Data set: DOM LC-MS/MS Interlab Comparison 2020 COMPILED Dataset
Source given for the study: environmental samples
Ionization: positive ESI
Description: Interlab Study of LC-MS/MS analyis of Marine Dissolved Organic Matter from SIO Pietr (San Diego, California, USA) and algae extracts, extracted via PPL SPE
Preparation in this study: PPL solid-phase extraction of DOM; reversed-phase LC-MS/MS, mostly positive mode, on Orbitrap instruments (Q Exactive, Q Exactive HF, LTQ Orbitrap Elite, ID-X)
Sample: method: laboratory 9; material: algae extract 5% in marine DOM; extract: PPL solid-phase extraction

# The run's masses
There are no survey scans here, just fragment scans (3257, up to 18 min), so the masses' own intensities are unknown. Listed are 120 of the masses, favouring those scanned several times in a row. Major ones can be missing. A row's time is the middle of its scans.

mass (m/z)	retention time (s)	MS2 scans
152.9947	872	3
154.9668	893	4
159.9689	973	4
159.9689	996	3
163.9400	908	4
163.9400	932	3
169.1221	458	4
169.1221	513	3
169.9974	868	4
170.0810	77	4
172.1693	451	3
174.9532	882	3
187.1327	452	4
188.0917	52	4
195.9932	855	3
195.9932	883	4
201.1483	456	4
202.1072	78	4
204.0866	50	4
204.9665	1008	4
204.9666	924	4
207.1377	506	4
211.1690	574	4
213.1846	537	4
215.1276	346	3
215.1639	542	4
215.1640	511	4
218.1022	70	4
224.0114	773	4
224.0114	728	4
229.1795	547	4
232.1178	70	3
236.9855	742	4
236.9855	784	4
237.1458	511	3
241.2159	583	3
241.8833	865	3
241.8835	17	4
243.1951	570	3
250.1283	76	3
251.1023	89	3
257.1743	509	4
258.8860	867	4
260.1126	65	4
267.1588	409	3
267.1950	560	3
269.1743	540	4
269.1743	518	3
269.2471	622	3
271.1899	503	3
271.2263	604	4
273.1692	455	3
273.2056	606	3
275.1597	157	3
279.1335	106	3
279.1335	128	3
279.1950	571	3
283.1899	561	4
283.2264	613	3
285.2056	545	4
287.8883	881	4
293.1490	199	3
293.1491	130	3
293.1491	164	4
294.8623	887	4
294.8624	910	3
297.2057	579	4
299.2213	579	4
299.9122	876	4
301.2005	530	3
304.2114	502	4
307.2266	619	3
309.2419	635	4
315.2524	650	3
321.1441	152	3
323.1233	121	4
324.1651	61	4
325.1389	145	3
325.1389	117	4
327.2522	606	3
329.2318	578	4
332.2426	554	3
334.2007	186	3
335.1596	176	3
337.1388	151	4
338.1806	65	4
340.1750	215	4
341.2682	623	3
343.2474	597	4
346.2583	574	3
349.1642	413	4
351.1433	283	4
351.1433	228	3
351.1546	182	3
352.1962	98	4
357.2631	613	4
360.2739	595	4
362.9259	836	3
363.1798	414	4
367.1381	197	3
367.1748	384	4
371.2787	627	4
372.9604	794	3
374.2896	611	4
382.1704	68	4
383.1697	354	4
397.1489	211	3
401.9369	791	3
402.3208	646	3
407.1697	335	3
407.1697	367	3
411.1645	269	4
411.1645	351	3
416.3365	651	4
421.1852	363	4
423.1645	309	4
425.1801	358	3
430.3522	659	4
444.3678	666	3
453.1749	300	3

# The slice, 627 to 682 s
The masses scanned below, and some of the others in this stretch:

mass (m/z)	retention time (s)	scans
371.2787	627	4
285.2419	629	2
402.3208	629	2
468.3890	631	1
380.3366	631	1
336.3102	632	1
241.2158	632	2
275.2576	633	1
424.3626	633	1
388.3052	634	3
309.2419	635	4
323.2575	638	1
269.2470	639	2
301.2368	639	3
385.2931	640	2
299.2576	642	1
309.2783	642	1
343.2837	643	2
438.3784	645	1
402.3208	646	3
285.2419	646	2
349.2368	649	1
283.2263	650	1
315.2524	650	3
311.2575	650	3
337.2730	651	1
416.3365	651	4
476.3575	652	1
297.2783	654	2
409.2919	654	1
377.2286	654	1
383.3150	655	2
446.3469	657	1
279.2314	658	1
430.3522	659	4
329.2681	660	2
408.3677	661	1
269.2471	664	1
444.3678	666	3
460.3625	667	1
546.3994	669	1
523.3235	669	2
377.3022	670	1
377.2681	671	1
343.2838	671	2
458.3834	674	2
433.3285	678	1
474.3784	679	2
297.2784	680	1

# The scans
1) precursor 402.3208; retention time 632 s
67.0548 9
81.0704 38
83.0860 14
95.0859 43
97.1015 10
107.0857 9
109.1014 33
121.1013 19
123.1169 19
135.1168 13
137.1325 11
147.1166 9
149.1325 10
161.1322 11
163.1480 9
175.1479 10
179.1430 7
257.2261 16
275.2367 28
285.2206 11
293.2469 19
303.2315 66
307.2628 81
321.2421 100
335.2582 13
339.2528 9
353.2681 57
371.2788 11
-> C22H44NO5+; most likely C22H40O5 as [M+NH4]+. No structure assigned. (p = 0.98).
Annotated peaks:
  67.0548 C5H7+
  81.0704 C6H9+
  83.0860 C6H11+
  95.0859 C7H11+
  97.1015 C7H13+
  107.0857 C8H11+
  109.1014 C8H13+
  121.1013 C9H13+
  123.1169 C9H15+
  135.1168 C10H15+
  137.1325 C10H17+
  147.1166 C11H15+
  149.1325 C11H17+
  161.1322 C12H17+
  163.1480 C12H19+
  175.1479 C13H19+
  179.1430 C12H19O+
  257.2261 C19H29+
  275.2367 C19H31O+
  303.2315 C20H31O2+
  335.2582 C21H35O3+
  339.2528 C20H35O4+

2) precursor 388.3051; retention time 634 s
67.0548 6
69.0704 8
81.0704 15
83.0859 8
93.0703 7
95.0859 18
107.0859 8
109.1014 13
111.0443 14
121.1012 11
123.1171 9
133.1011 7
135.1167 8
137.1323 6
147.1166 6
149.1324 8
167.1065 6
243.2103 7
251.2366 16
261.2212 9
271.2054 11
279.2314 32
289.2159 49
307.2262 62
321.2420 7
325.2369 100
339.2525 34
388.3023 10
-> C21H42NO5+; most likely C21H38O5 as [M+NH4]+. No structure assigned.

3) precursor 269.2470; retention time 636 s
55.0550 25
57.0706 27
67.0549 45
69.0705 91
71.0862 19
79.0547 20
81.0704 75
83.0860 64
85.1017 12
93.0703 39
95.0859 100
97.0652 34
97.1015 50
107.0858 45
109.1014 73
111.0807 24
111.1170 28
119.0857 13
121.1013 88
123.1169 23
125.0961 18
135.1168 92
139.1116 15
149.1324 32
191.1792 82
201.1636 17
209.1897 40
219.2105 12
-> C17H33O2+; most likely C17H32O2 as [M+H]+. No structure assigned. (p = 0.77).
Annotated peaks:
  55.0550 C4H7+
  57.0706 C4H9+
  67.0549 C5H7+
  69.0705 C5H9+
  71.0862 C5H11+
  79.0547 C6H7+
  81.0704 C6H9+
  83.0860 C6H11+
  85.1017 C6H13+
  93.0703 C7H9+
  95.0859 C7H11+
  97.0652 C6H9O+
  97.1015 C7H13+
  107.0858 C8H11+
  109.1014 C8H13+
  111.0807 C7H11O+
  111.1170 C8H15+
  119.0857 C9H11+
  121.1013 C9H13+
  123.1169 C9H15+
  125.0961 C8H13O+
  135.1168 C10H15+
  139.1116 C9H15O+
  191.1792 C14H23+
  209.1897 C14H25O+ (C3H8O lost)
  219.2105 C16H27+

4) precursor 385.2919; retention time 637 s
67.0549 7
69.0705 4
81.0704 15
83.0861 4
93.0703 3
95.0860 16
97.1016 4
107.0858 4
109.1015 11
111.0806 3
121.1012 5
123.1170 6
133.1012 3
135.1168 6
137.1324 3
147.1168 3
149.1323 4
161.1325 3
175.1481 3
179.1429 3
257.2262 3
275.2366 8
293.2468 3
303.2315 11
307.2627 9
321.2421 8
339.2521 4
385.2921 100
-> C20H42NaO5+; most likely C20H42O5 as [M+Na]+. No structure assigned. This ion alone may not settle the call. (p = 0.76).
Annotated peaks:
  67.0549 C5H7+
  69.0705 C5H9+
  81.0704 C6H9+
  83.0861 C6H11+
  93.0703 C7H9+
  95.0860 C7H11+
  97.1016 C7H13+
  107.0858 C8H11+
  109.1015 C8H13+
  111.0806 C7H11O+
  121.1012 C9H13+
  123.1170 C9H15+
  133.1012 C10H13+
  135.1168 C10H15+
  137.1324 C10H17+
  147.1168 C11H15+
  149.1323 C11H17+
  161.1325 C12H17+
  175.1481 C13H19+
  179.1429 C12H19O+
  257.2262 C19H29+
  275.2366 C19H31O+
  339.2521 C18H36NaO4+ (C2H6O lost)
  385.2921 C20H42NaO5+ precursor

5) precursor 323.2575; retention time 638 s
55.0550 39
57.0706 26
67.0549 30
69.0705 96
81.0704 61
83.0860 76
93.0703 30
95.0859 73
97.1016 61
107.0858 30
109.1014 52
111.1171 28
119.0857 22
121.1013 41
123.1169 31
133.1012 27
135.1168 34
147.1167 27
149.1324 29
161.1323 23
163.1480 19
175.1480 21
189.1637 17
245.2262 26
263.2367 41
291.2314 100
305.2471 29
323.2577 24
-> The ion is C20H35O3+. (p = 1.00).
Annotated peaks:
  55.0550 C4H7+
  57.0706 C4H9+
  67.0549 C5H7+
  69.0705 C5H9+
  81.0704 C6H9+
  83.0860 C6H11+
  93.0703 C7H9+
  95.0859 C7H11+
  97.1016 C7H13+
  107.0858 C8H11+
  109.1014 C8H13+
  111.1171 C8H15+
  119.0857 C9H11+
  121.1013 C9H13+
  123.1169 C9H15+
  133.1012 C10H13+
  135.1168 C10H15+
  147.1167 C11H15+
  149.1324 C11H17+
  161.1323 C12H17+
  163.1480 C12H19+
  175.1480 C13H19+
  189.1637 C14H21+
  245.2262 C18H29+ (C2H6O3 lost)
  263.2367 C18H31O+ (C2H4O2 lost)
  323.2577 C20H35O3+ precursor

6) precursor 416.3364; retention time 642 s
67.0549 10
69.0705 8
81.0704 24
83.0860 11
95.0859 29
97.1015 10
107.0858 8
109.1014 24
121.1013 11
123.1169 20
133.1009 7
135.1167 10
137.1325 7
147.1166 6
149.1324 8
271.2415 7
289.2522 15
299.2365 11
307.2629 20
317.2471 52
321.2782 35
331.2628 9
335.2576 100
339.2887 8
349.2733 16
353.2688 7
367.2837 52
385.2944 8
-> C23H46NO5+; most likely C23H42O5 as [M+NH4]+. No structure assigned.

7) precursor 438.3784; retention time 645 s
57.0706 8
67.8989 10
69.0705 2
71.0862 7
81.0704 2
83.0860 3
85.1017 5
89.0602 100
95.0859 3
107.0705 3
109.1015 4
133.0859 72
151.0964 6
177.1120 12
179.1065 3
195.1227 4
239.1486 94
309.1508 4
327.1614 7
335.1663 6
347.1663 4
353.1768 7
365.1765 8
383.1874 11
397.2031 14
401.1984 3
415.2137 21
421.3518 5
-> C23H52NO6+; most likely C23H48O6 as [M+NH4]+. No structure assigned. (p = 0.86). Likely class: Organooxygen compounds.
Annotated peaks:
  57.0706 C4H9+
  71.0862 C5H11+
  85.1017 C6H13+
  151.0964 C6H15O4+
  195.1227 C8H19O5+
  239.1486 C10H23O6+
Chance of each structure for C23H48O6 [M+NH4]+:
  0.20 2-[2-[2-[2-(2-tridecoxyethoxy)ethoxy]ethoxy]ethoxy]ethanol, CCCCCCCCCCCCCOCCOCCOCCOCCOCCO
  0.11 CCCCCCCCCCCC(C)OCCOCCOCCOCCOCCO (in silico)
  0.69 other

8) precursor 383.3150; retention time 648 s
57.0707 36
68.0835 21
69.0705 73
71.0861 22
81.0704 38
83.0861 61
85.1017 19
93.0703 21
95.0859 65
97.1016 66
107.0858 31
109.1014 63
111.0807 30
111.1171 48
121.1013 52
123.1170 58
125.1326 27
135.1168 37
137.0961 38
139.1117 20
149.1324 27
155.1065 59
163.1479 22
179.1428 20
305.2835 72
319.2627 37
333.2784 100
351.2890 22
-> C23H43O4+; most likely C23H42O4 as [M+H]+. No structure assigned. (p = 0.79).
Annotated peaks:
  57.0707 C4H9+
  69.0705 C5H9+
  71.0861 C5H11+
  81.0704 C6H9+
  83.0861 C6H11+
  85.1017 C6H13+
  93.0703 C7H9+
  95.0859 C7H11+
  97.1016 C7H13+
  107.0858 C8H11+
  109.1014 C8H13+
  111.0807 C7H11O+
  111.1171 C8H15+
  121.1013 C9H13+
  123.1170 C9H15+
  125.1326 C9H17+
  135.1168 C10H15+
  137.0961 C9H13O+
  139.1117 C9H15O+
  149.1324 C11H17+
  155.1065 C9H15O2+
  163.1479 C12H19+
  179.1428 C12H19O+

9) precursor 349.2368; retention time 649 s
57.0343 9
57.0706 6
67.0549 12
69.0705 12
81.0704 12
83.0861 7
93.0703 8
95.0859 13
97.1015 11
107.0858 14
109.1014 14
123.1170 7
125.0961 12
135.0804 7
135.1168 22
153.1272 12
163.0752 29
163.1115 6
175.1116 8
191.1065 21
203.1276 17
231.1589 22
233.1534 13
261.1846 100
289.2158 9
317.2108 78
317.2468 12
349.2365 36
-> C21H33O4+; most likely C21H32O4 as [M+H]+. No structure assigned. (p = 0.89).
Annotated peaks:
  57.0343 C3H5O+
  57.0706 C4H9+
  67.0549 C5H7+
  69.0705 C5H9+
  81.0704 C6H9+
  83.0861 C6H11+
  93.0703 C7H9+
  95.0859 C7H11+
  97.1015 C7H13+
  107.0858 C8H11+
  109.1014 C8H13+
  123.1170 C9H15+
  125.0961 C8H13O+
  135.0804 C9H11O+
  135.1168 C10H15+
  153.1272 C10H17O+
  163.0752 C10H11O2+
  163.1115 C11H15O+
  175.1116 C12H15O+
  191.1065 C12H15O2+
  203.1276 C10H19O4+
  231.1589 C12H23O4+
  233.1534 C15H21O2+
  261.1846 C17H25O2+ (C4H8O2 lost)
  349.2365 C21H33O4+ precursor

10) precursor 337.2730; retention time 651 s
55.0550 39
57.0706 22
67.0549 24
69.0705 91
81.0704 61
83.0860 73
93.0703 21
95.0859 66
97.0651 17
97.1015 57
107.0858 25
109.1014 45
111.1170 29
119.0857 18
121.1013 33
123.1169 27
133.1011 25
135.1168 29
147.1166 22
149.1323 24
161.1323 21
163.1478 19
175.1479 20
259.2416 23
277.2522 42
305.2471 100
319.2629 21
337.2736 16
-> The ion is C21H37O3+. (p = 1.00).
Annotated peaks:
  55.0550 C4H7+
  57.0706 C4H9+
  67.0549 C5H7+
  69.0705 C5H9+
  81.0704 C6H9+
  83.0860 C6H11+
  93.0703 C7H9+
  95.0859 C7H11+
  97.0651 C6H9O+
  97.1015 C7H13+
  107.0858 C8H11+
  109.1014 C8H13+
  111.1170 C8H15+
  119.0857 C9H11+
  121.1013 C9H13+
  123.1169 C9H15+
  133.1011 C10H13+
  135.1168 C10H15+
  147.1166 C11H15+
  149.1323 C11H17+
  161.1323 C12H17+
  163.1478 C12H19+
  175.1479 C13H19+
  319.2629 C21H35O2+ (H2O lost)
  337.2736 C21H37O3+ precursor

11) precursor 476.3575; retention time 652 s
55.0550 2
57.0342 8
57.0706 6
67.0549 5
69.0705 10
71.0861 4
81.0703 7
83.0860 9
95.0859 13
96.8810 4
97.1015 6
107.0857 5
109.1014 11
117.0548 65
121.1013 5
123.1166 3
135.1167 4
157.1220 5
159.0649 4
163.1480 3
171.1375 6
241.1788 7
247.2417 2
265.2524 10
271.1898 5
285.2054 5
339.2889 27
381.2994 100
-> C25H50NO7+; most likely C25H46O7 as [M+NH4]+. No structure assigned.

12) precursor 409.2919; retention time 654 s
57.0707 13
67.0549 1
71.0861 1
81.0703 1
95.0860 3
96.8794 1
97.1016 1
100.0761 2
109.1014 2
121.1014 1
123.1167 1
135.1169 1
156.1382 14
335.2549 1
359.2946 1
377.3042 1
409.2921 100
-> The ion is C22H42NaO5+. This ion alone may not settle the call.

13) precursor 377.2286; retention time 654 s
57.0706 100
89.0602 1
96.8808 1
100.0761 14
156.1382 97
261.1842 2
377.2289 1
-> By mass alone: 156.1382 C9H18NO+, 100.0761 C5H10NO+.

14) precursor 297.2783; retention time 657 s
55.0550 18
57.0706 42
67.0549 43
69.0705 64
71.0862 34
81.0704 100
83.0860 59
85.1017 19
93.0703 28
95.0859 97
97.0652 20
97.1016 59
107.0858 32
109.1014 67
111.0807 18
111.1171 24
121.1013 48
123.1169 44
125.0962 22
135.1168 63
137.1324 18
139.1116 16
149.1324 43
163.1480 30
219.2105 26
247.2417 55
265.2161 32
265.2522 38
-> C19H37O2+; most likely C19H36O2 as [M+H]+. No structure assigned. (p = 0.89).
Annotated peaks:
  55.0550 C4H7+
  57.0706 C4H9+
  67.0549 C5H7+
  69.0705 C5H9+
  71.0862 C5H11+
  81.0704 C6H9+
  83.0860 C6H11+
  85.1017 C6H13+
  93.0703 C7H9+
  95.0859 C7H11+
  97.0652 C6H9O+
  97.1016 C7H13+
  107.0858 C8H11+
  109.1014 C8H13+
  111.0807 C7H11O+
  111.1171 C8H15+
  121.1013 C9H13+
  123.1169 C9H15+
  125.0962 C8H13O+
  135.1168 C10H15+
  137.1324 C10H17+
  139.1116 C9H15O+
  149.1324 C11H17+
  163.1480 C12H19+
  219.2105 C16H27+
  247.2417 C18H31+
  265.2522 C18H33O+ (CH4O lost)

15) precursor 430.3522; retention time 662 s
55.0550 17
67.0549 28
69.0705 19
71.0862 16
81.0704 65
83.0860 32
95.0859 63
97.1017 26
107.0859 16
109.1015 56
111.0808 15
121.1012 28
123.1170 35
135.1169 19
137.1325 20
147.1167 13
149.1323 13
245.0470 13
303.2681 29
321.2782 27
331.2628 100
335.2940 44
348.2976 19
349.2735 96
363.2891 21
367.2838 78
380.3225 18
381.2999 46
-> C24H48NO5+; most likely C24H44O5 as [M+NH4]+. No structure assigned. (p = 0.99).
Annotated peaks:
  55.0550 C4H7+
  67.0549 C5H7+
  69.0705 C5H9+
  71.0862 C5H11+
  81.0704 C6H9+
  83.0860 C6H11+
  95.0859 C7H11+
  97.1017 C7H13+
  107.0859 C8H11+
  109.1015 C8H13+
  111.0808 C7H11O+
  121.1012 C9H13+
  123.1170 C9H15+
  135.1169 C10H15+
  137.1325 C10H17+
  147.1167 C11H15+
  149.1323 C11H17+
  303.2681 C21H35O+
  349.2735 C22H37O3+
  363.2891 C23H39O3+
  381.2999 C23H41O4+

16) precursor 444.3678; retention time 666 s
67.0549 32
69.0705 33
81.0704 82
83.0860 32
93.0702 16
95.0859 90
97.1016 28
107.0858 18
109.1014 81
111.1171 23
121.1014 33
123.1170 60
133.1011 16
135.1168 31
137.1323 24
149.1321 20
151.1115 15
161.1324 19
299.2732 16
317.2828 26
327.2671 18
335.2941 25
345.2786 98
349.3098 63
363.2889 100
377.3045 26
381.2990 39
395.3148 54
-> C25H50NO5+; most likely C25H46O5 as [M+NH4]+. No structure assigned. (p = 0.98). Likely class: Fatty Acyls.
Annotated peaks:
  67.0549 C5H7+
  69.0705 C5H9+
  81.0704 C6H9+
  83.0860 C6H11+
  93.0702 C7H9+
  95.0859 C7H11+
  97.1016 C7H13+
  107.0858 C8H11+
  109.1014 C8H13+
  111.1171 C8H15+
  121.1014 C9H13+
  123.1170 C9H15+
  133.1011 C10H13+
  135.1168 C10H15+
  137.1323 C10H17+
  149.1321 C11H17+
  151.1115 C10H15O+
  161.1324 C12H17+
  299.2732 C22H35+
  345.2786 C23H37O2+
  349.3098 C23H41O2+

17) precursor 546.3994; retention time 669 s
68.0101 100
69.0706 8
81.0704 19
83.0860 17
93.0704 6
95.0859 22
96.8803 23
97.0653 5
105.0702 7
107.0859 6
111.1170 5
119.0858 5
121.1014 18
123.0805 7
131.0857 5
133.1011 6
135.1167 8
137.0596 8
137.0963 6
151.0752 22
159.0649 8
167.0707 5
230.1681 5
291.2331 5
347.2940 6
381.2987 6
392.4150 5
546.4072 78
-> By mass alone: 167.0707 C9H11O3+, 137.0963 C9H13O+, 135.1167 C10H15+, 133.1011 C10H13+, 131.0857 C10H11+, 123.0805 C8H11O+, 121.1014 C9H13+, 119.0858 C9H11+, 111.1170 C8H15+, 107.0859 C8H11+, 105.0702 C8H9+, 95.0859 C7H11+, 93.0704 C7H9+, 83.0860 C6H11+, 81.0704 C6H9+.

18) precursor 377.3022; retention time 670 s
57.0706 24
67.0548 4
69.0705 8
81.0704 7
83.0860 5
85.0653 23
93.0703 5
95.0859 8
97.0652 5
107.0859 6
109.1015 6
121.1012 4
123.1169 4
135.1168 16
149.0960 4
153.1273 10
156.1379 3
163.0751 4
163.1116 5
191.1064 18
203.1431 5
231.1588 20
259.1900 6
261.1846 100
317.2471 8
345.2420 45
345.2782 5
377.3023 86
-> The ion is C22H42NaO3+. This ion alone may not settle the call.

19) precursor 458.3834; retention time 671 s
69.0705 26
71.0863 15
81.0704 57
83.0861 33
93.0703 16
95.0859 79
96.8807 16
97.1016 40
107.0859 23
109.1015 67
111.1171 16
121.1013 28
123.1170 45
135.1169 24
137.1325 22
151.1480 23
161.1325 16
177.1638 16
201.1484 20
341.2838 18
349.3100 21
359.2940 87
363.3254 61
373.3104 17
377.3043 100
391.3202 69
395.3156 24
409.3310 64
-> C26H52NO5+; most likely C26H48O5 as [M+NH4]+. No structure assigned. (p = 0.97).
Annotated peaks:
  69.0705 C5H9+
  71.0863 C5H11+
  81.0704 C6H9+
  83.0861 C6H11+
  93.0703 C7H9+
  95.0859 C7H11+
  97.1016 C7H13+
  107.0859 C8H11+
  109.1015 C8H13+
  111.1171 C8H15+
  121.1013 C9H13+
  123.1170 C9H15+
  135.1169 C10H15+
  137.1325 C10H17+
  151.1480 C11H19+
  161.1325 C12H17+
  177.1638 C13H21+
  201.1484 C11H21O3+
  341.2838 C24H37O+
  349.3100 C23H41O2+
  373.3104 C25H41O2+
  395.3156 C24H43O4+
  409.3310 C25H45O4+

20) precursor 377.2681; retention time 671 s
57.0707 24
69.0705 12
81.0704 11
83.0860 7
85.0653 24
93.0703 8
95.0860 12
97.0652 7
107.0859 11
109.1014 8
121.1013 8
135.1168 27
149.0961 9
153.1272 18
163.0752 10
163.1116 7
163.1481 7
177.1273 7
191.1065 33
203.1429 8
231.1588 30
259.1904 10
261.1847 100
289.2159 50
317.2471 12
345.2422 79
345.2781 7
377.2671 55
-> Mass differences fit CH4O to 345.2422, C2H4O2 to 317.2471. By mass alone: 163.1481 C12H19+, 153.1272 C10H17O+, 149.0961 C10H13O+, 135.1168 C10H15+, 121.1013 C9H13+, 109.1014 C8H13+, 107.0859 C8H11+, 97.0652 C6H9O+, 95.0860 C7H11+, 93.0703 C7H9+, 85.0653 C5H9O+, 83.0860 C6H11+, 81.0704 C6H9+.

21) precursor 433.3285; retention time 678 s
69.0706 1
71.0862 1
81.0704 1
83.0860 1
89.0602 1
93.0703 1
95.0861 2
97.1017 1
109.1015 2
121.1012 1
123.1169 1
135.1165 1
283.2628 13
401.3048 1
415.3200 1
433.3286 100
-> C25H46NaO4+; most likely C25H46O4 as [M+Na]+. No structure assigned. (p = 0.85). Likely class: Fatty Acyls. This ion alone may not settle the call.
Annotated peaks:
  69.0706 C5H9+
  71.0862 C5H11+
  81.0704 C6H9+
  83.0860 C6H11+
  95.0861 C7H11+
  97.1017 C7H13+
  109.1015 C8H13+
  121.1012 C9H13+
  123.1169 C9H15+
  135.1165 C10H15+
  283.2628 C18H35O2+
  415.3200 C25H44NaO3+ (H2O lost)
  433.3286 C25H46NaO4+ precursor

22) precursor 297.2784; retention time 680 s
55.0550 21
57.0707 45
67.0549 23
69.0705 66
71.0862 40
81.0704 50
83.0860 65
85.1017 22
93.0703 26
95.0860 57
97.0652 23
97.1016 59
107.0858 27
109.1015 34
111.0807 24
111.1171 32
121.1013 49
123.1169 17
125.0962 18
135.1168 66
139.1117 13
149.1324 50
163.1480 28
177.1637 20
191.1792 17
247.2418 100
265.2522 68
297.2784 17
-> A weak lead: FA 18:1 methyl ester, C19H36O2, [M+H]+. (p = 0.65).
Annotated peaks:
  55.0550 C4H7+
  57.0707 C4H9+
  67.0549 C5H7+
  69.0705 C5H9+
  71.0862 C5H11+
  81.0704 C6H9+
  83.0860 C6H11+
  85.1017 C6H13+
  93.0703 C7H9+
  95.0860 C7H11+
  97.0652 C6H9O+
  97.1016 C7H13+
  107.0858 C8H11+
  109.1015 C8H13+
  111.0807 C7H11O+
  111.1171 C8H15+
  121.1013 C9H13+
  123.1169 C9H15+
  125.0962 C8H13O+
  135.1168 C10H15+
  139.1117 C9H15O+
  149.1324 C11H17+
  163.1480 C12H19+
  247.2418 C18H31+
  265.2522 C18H33O+ (CH4O lost)
  297.2784 C19H37O2+ precursor

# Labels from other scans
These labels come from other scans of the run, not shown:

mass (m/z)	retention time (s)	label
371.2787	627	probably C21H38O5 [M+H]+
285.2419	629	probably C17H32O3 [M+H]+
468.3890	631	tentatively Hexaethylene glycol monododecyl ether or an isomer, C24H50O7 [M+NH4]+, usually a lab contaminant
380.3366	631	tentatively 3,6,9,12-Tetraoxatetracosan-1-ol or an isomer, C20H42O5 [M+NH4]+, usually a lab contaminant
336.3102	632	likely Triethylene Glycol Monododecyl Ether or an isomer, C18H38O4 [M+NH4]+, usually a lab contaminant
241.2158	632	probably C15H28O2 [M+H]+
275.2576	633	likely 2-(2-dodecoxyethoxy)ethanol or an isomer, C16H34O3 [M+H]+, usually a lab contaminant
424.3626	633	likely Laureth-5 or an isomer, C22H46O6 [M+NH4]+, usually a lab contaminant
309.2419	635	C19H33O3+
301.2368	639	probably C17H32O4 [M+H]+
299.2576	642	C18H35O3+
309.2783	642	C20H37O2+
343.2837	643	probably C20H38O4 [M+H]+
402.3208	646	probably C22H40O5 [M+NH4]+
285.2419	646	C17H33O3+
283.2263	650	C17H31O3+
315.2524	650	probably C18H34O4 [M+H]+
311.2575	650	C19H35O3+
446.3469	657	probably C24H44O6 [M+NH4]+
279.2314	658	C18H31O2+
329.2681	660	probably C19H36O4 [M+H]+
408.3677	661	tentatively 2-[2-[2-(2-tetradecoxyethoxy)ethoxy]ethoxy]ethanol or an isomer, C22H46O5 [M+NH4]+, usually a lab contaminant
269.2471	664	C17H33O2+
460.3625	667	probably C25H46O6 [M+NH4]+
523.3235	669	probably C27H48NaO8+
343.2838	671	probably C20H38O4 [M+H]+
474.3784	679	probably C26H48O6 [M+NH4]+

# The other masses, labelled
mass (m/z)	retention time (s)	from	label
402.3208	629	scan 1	probably C22H40O5 [M+NH4]+
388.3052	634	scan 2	probably C21H38O5 [M+NH4]+
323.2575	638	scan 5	C20H35O3+
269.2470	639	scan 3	probably C17H32O2 [M+H]+
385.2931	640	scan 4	probably C20H42O5 [M+Na]+, in a PEG-type series, so probably a contaminant
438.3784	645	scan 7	probably C23H48O6 [M+NH4]+
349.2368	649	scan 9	probably C21H32O4 [M+H]+
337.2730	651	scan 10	C21H37O3+
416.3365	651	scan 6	probably C23H42O5 [M+NH4]+
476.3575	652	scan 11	probably C25H46O7 [M+NH4]+
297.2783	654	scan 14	probably C19H36O2 [M+H]+
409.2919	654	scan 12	probably C22H42NaO5+
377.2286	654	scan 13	unassigned
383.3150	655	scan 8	probably C23H42O4 [M+H]+
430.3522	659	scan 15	probably C24H44O5 [M+NH4]+
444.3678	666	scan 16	probably C25H46O5 [M+NH4]+
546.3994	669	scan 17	unassigned
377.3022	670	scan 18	probably C22H42NaO3+
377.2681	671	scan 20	unassigned
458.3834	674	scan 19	probably C26H48O5 [M+NH4]+
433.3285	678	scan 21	probably C25H46O4 [M+Na]+
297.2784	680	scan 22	tentatively FA 18:1 methyl ester, C19H36O2 [M+H]+